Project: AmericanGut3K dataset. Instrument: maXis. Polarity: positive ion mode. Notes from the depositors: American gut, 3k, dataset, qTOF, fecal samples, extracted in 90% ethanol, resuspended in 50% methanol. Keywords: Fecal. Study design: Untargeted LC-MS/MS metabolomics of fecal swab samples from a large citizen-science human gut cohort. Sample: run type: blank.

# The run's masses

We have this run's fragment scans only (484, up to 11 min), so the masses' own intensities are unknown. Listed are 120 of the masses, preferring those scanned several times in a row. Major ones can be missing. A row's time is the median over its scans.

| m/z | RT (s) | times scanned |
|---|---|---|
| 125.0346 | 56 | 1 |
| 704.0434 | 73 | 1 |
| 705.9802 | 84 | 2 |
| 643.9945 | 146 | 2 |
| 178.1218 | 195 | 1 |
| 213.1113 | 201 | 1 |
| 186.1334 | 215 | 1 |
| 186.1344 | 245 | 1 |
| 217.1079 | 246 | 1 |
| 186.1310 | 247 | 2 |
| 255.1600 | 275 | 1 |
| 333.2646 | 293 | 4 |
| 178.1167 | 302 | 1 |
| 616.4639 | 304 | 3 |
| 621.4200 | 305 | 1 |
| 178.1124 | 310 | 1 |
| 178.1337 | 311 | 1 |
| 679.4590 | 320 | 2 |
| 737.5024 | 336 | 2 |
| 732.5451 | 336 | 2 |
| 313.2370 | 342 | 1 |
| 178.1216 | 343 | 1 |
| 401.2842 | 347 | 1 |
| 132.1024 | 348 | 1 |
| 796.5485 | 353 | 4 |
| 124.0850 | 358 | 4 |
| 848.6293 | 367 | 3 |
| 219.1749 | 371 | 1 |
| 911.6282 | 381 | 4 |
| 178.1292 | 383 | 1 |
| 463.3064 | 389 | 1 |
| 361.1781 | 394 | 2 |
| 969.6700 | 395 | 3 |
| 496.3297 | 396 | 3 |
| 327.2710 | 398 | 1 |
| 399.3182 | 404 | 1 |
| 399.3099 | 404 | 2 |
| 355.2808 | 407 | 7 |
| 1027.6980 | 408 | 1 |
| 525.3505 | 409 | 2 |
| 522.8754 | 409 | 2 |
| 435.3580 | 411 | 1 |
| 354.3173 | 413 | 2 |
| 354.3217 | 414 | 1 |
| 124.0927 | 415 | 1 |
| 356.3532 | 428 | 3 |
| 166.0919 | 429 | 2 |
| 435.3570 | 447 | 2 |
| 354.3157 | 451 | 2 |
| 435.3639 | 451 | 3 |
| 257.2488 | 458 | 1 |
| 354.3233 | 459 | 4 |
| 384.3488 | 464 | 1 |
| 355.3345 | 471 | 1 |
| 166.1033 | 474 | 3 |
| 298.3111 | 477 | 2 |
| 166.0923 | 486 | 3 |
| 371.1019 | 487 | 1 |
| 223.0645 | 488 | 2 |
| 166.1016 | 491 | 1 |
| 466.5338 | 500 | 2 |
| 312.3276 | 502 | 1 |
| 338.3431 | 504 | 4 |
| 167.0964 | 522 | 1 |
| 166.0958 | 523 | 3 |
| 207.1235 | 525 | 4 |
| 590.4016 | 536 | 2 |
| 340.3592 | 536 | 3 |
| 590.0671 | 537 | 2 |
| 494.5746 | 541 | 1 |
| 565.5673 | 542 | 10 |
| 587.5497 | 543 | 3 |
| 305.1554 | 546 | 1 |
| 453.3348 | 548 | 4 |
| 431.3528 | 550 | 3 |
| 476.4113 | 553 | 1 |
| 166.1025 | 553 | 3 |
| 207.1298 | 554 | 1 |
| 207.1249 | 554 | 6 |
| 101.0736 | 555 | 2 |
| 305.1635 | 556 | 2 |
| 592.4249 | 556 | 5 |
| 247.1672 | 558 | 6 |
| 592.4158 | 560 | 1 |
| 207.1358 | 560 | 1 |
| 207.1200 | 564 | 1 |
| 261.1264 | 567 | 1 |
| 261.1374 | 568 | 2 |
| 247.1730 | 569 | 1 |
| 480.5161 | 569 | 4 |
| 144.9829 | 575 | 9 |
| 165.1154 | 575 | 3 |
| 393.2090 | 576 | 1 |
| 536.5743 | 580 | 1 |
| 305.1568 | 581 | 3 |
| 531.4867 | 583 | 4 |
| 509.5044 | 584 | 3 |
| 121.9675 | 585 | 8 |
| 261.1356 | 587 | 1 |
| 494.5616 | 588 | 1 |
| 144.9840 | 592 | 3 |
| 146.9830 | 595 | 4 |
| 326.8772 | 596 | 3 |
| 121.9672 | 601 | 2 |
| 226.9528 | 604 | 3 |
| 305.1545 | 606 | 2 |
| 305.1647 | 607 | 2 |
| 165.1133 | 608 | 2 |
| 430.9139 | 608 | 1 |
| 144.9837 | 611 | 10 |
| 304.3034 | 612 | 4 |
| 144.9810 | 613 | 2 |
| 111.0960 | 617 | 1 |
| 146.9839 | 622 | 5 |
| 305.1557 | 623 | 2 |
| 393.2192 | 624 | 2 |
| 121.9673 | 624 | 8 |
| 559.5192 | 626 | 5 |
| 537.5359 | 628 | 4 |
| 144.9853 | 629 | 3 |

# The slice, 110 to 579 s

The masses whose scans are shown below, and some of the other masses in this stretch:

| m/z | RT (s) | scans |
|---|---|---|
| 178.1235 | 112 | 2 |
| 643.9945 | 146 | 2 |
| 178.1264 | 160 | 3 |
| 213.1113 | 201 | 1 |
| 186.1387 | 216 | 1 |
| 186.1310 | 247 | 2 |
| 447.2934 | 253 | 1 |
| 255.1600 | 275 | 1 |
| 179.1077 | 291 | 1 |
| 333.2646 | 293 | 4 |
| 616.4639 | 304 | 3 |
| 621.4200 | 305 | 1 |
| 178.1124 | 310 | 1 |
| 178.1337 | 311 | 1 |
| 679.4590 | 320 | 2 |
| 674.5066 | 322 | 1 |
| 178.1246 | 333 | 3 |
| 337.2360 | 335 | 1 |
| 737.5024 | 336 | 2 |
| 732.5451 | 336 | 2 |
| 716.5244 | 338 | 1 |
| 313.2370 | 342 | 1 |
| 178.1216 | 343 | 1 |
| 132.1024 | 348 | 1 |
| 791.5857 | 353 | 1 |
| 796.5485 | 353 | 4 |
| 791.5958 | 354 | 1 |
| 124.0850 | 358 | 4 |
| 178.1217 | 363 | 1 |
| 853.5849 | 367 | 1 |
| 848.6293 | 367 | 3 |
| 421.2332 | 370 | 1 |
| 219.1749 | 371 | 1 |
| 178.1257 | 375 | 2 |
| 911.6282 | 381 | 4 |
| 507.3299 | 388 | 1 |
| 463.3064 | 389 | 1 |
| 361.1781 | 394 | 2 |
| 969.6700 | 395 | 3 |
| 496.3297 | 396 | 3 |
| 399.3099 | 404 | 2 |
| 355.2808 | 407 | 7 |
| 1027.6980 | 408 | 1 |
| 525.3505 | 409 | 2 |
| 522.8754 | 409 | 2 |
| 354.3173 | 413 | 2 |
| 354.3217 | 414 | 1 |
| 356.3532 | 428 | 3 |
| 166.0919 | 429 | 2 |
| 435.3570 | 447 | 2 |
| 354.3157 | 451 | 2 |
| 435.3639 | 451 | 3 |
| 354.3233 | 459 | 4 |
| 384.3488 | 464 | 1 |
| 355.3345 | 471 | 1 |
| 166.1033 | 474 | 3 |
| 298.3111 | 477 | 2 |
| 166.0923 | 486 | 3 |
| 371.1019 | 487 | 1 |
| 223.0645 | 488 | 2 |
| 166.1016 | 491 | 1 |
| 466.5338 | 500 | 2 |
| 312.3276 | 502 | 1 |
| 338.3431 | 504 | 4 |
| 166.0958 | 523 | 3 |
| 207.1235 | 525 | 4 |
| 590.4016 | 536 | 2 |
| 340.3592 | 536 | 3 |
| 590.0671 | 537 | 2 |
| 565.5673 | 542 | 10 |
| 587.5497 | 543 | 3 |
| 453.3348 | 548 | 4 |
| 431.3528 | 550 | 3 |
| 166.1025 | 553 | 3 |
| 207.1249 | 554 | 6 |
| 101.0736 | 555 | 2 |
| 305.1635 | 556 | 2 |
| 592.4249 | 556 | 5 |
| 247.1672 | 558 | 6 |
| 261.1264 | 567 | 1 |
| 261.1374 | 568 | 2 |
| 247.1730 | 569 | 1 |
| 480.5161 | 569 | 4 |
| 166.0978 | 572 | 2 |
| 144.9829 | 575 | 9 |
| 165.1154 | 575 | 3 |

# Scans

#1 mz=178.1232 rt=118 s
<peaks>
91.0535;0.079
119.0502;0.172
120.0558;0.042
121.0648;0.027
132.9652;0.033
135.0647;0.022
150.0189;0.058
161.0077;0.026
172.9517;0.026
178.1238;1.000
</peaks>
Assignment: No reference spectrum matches. No formula scored well. Losses from the precursor: C3H9N to 119.0502. Low-mass fragments fit 121.0648 C8H9O+, 91.0535 C7H7+.

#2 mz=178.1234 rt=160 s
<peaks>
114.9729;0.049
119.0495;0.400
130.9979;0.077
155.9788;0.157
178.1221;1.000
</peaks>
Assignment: Ion formula probably C11H16NO+. This scan alone may not settle the call. Estimated probability 0.86.
Assigned peaks: 178.1221 = C11H16NO+ precursor; 119.0495 = C8H7O+ loss of C3H9N

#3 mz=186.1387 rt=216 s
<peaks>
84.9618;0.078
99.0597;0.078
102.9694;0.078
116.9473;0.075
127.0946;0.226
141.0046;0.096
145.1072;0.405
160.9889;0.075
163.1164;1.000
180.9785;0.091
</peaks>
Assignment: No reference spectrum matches. No formula scored well.

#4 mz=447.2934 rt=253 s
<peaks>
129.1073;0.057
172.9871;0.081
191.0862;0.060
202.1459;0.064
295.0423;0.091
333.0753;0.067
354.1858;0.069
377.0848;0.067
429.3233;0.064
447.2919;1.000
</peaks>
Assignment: Ion formula probably C21H44NaO8+. This ion alone may not settle the call.

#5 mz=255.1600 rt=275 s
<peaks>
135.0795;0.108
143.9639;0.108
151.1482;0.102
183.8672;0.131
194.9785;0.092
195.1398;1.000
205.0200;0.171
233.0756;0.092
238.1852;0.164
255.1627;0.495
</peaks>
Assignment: Ion formula probably C14H23O4+. This scan alone may not settle the call.

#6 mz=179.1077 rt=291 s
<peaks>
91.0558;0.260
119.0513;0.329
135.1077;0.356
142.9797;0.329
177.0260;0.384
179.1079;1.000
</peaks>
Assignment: Ion formula probably C11H15O2+. This scan alone may not settle the call.

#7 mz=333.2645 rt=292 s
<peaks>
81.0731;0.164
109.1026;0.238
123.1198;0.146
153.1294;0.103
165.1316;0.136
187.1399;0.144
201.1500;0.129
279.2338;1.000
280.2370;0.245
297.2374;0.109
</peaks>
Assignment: Composition C18H37O5+; not identified further. This scan alone may not settle the call.

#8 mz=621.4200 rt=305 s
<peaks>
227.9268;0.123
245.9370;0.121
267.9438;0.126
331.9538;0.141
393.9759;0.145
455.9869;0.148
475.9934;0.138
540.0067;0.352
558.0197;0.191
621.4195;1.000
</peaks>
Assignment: Ion formula probably C30H62NaO11+. This ion alone may not settle the call. Much of the strong signal is not assigned to this ion.

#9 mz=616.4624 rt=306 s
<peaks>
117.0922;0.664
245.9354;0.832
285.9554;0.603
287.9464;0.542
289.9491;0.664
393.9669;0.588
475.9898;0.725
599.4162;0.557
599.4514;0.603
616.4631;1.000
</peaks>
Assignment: Ion formula probably C30H66NO11+. This scan alone may not settle the call. Much of the strong signal is not assigned to this ion.

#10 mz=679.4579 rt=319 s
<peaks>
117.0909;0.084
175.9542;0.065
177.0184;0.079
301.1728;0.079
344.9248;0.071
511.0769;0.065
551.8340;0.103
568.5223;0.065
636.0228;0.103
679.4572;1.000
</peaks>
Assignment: Ion formula probably C33H68NaO12+. This ion alone may not settle the call.

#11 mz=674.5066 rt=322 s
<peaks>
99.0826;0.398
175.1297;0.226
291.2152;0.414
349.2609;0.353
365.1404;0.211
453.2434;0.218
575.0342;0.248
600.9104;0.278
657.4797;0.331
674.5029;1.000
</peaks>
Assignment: Ion formula probably C33H72NO12+. This scan alone may not settle the call.

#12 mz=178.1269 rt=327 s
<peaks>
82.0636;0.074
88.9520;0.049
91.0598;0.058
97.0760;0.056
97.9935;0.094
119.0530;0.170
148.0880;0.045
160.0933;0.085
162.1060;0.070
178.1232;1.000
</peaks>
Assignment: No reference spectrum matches. No formula scored well. Losses from the precursor: C3H9N to 119.0530.

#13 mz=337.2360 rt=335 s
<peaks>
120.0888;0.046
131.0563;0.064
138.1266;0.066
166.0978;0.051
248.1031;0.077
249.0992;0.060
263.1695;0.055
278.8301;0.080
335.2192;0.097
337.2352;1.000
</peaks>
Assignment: Ion formula probably C20H33O4+. This scan alone may not settle the call.

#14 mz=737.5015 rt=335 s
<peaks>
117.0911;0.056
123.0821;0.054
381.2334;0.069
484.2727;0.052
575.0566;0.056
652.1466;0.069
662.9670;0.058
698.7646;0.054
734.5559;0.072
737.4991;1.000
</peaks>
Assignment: Ion formula probably C36H74NaO13+. This ion alone may not settle the call.

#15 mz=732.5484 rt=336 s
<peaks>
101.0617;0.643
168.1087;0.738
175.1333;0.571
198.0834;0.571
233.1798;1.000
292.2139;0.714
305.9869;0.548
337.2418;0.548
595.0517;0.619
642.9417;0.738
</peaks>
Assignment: Ion formula probably C36H78NO13+. This scan alone may not settle the call. Much of the strong signal is not assigned to this ion.

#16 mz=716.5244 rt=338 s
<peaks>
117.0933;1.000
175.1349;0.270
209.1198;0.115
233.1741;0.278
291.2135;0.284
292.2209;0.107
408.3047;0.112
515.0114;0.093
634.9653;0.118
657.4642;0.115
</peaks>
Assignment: Ion formula probably C36H75O13+. What was isolated is the M+1 isotope of that ion.

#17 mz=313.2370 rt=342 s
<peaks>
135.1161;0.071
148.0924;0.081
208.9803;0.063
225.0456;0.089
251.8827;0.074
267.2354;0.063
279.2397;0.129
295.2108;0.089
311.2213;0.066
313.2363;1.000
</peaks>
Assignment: Composition C18H33O4+; not identified further. This scan alone may not settle the call.

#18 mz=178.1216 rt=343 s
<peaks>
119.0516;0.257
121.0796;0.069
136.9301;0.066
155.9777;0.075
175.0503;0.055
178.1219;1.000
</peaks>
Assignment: Ion formula probably C11H16NO+. This scan alone may not settle the call.

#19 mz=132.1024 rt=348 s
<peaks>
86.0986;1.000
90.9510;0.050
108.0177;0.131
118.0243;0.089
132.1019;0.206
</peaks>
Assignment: Composition C6H14NO2+; not identified further.

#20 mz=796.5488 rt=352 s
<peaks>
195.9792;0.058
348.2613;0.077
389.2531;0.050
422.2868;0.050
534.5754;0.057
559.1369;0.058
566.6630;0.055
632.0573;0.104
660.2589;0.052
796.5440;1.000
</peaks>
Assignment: Ion formula probably C42H80NNaO9P+. This ion alone may not settle the call.

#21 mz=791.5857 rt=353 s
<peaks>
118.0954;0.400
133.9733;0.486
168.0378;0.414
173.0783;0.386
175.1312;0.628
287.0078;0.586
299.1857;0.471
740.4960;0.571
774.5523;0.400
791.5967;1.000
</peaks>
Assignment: Ion formula probably C42H84N2O9P+. This scan alone may not settle the call.

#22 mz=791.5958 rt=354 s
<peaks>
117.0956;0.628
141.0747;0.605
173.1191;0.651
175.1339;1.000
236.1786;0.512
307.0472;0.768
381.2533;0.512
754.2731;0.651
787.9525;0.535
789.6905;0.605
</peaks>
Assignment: Ion formula probably C42H84N2O9P+. This scan alone may not settle the call.

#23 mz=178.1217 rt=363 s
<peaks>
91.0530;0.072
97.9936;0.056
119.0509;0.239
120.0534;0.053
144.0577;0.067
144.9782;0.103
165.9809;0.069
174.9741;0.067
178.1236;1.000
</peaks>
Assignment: Ion formula probably C11H16NO+. This scan alone may not settle the call.

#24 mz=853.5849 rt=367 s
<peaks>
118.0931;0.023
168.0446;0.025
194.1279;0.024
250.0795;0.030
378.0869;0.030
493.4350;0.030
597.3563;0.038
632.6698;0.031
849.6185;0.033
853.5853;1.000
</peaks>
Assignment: Ion formula probably C42H86NaO15+. This ion alone may not settle the call.

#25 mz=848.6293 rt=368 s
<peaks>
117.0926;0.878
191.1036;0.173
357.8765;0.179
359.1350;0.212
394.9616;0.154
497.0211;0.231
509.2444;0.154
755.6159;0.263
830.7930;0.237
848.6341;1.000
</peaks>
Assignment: Ion formula probably C42H90NO15+. This scan alone may not settle the call. Much of the strong signal is not assigned to this ion.

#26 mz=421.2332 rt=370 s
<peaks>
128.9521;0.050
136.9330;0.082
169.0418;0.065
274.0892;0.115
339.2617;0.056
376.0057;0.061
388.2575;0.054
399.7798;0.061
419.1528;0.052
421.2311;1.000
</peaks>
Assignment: Ion formula probably C18H39NaO7P+. This scan alone may not settle the call.

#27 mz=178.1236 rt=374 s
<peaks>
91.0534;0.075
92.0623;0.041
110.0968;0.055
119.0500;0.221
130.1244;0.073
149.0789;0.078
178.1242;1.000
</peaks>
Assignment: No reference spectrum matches. No formula scored well. Losses from the precursor: C3H9N to 119.0500. Low-mass fragments fit 110.0968 C7H12N+, 91.0534 C7H7+.

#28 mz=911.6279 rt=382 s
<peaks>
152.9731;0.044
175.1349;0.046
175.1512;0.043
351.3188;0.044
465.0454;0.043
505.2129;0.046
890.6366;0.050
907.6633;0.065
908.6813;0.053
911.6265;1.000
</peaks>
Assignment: Ion formula probably C45H92NaO16+. This ion alone may not settle the call.

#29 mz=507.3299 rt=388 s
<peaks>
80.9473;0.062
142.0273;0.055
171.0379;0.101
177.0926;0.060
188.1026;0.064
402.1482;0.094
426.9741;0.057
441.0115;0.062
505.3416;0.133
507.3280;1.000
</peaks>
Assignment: Ion formula probably C27H48NaO7+. This scan alone may not settle the call.

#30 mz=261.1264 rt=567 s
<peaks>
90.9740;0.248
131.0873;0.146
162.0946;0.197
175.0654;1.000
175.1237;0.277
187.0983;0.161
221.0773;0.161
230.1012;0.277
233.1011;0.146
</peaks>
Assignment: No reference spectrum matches. Tentative formulas, best first: C11H21N2O3S+ 0.16.

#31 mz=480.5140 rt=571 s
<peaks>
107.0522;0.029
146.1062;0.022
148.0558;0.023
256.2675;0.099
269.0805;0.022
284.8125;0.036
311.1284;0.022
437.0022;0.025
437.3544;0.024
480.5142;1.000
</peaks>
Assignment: Ion formula probably C32H66NO+. This scan alone may not settle the call.

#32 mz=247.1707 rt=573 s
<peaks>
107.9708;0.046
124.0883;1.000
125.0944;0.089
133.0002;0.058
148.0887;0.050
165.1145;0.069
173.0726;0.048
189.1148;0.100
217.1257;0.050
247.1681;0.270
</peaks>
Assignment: Ion formula probably C16H23O2+. This scan alone may not settle the call. Estimated probability 0.82.

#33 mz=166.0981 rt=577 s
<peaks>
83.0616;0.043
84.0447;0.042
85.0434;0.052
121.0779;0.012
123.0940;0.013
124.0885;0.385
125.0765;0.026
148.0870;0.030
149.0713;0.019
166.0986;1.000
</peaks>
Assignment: Ion formula probably C8H12N3O+. This scan alone may not settle the call.

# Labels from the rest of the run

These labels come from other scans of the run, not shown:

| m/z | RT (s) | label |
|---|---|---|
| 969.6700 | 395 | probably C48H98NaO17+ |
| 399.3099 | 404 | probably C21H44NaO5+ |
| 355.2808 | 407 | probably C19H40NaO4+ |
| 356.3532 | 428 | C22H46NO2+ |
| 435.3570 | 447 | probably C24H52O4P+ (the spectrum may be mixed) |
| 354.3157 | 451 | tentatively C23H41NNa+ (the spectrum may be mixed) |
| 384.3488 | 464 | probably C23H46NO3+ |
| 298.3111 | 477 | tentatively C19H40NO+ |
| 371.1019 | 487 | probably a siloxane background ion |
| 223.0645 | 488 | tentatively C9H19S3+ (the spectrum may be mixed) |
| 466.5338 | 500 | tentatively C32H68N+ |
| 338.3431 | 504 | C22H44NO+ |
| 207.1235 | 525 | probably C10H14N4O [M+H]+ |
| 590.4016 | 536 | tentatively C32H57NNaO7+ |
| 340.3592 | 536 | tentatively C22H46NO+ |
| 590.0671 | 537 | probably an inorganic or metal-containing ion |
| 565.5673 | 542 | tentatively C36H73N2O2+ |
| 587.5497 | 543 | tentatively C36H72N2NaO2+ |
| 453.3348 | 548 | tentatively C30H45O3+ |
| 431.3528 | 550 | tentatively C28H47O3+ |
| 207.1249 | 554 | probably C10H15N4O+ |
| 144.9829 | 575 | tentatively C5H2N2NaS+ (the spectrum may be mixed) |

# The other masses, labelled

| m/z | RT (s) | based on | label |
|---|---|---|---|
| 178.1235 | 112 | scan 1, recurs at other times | unknown (perhaps background, or a peak's tail) |
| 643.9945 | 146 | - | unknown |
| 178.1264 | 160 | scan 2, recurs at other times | tentatively C11H16NO+ (perhaps background, or a peak's tail) |
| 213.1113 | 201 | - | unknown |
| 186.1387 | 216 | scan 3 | unknown |
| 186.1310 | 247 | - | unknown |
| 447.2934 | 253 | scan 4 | tentatively C21H44NaO8+ |
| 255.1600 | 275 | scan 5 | tentatively C14H23O4+ |
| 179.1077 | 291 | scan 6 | tentatively C11H15O2+ |
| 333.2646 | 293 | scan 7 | probably C18H37O5+ |
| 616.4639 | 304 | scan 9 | tentatively C30H66NO11+ (the spectrum may be mixed) |
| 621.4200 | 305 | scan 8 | tentatively C30H62NaO11+ (the spectrum may be mixed) |
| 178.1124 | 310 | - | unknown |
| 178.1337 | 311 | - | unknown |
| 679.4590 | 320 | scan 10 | tentatively C33H68NaO12+ |
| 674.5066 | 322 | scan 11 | tentatively C33H72NO12+ |
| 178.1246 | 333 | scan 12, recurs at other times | unknown (perhaps background, or a peak's tail) |
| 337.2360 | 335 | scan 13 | tentatively C20H33O4+ |
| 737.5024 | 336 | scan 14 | tentatively C36H74NaO13+ |
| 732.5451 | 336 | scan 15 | tentatively C36H78NO13+ (the spectrum may be mixed) |
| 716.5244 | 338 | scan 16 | perhaps an isotope peak of C36H75O13+ |
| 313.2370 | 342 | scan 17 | probably C18H33O4+ |
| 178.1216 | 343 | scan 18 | tentatively C11H16NO+ |
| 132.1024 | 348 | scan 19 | probably C6H14NO2+ |
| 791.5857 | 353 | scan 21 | tentatively C42H84N2O9P+ |
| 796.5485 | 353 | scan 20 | tentatively C42H80NNaO9P+ |
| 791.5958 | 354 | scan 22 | tentatively C42H84N2O9P+ |
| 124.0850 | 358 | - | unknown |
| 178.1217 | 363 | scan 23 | tentatively C11H16NO+ |
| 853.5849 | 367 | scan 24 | tentatively C42H86NaO15+ |
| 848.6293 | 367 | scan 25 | tentatively C42H90NO15+ (the spectrum may be mixed) |
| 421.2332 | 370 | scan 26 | tentatively C18H39NaO7P+ |
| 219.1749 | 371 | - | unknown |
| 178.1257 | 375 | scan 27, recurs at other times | unknown (perhaps background, or a peak's tail) |
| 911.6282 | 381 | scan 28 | tentatively C45H92NaO16+ |
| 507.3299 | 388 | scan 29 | tentatively C27H48NaO7+ |
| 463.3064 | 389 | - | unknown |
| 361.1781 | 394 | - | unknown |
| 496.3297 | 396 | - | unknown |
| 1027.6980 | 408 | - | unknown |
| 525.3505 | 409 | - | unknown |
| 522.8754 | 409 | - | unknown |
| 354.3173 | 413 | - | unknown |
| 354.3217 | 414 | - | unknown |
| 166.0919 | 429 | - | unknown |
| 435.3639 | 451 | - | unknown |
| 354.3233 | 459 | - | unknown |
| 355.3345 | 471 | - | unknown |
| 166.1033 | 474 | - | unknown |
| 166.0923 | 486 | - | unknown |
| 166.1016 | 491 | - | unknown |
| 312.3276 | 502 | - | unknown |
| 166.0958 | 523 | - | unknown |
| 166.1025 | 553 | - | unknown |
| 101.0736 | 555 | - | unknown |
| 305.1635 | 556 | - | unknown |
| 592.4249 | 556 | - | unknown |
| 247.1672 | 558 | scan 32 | tentatively C16H23O2+ |
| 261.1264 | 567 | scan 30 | unknown |
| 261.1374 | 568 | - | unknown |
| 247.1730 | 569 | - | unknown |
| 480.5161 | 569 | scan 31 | tentatively C32H66NO+ |
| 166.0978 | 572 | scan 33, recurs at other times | tentatively C8H12N3O+ (perhaps background, or a peak's tail) |
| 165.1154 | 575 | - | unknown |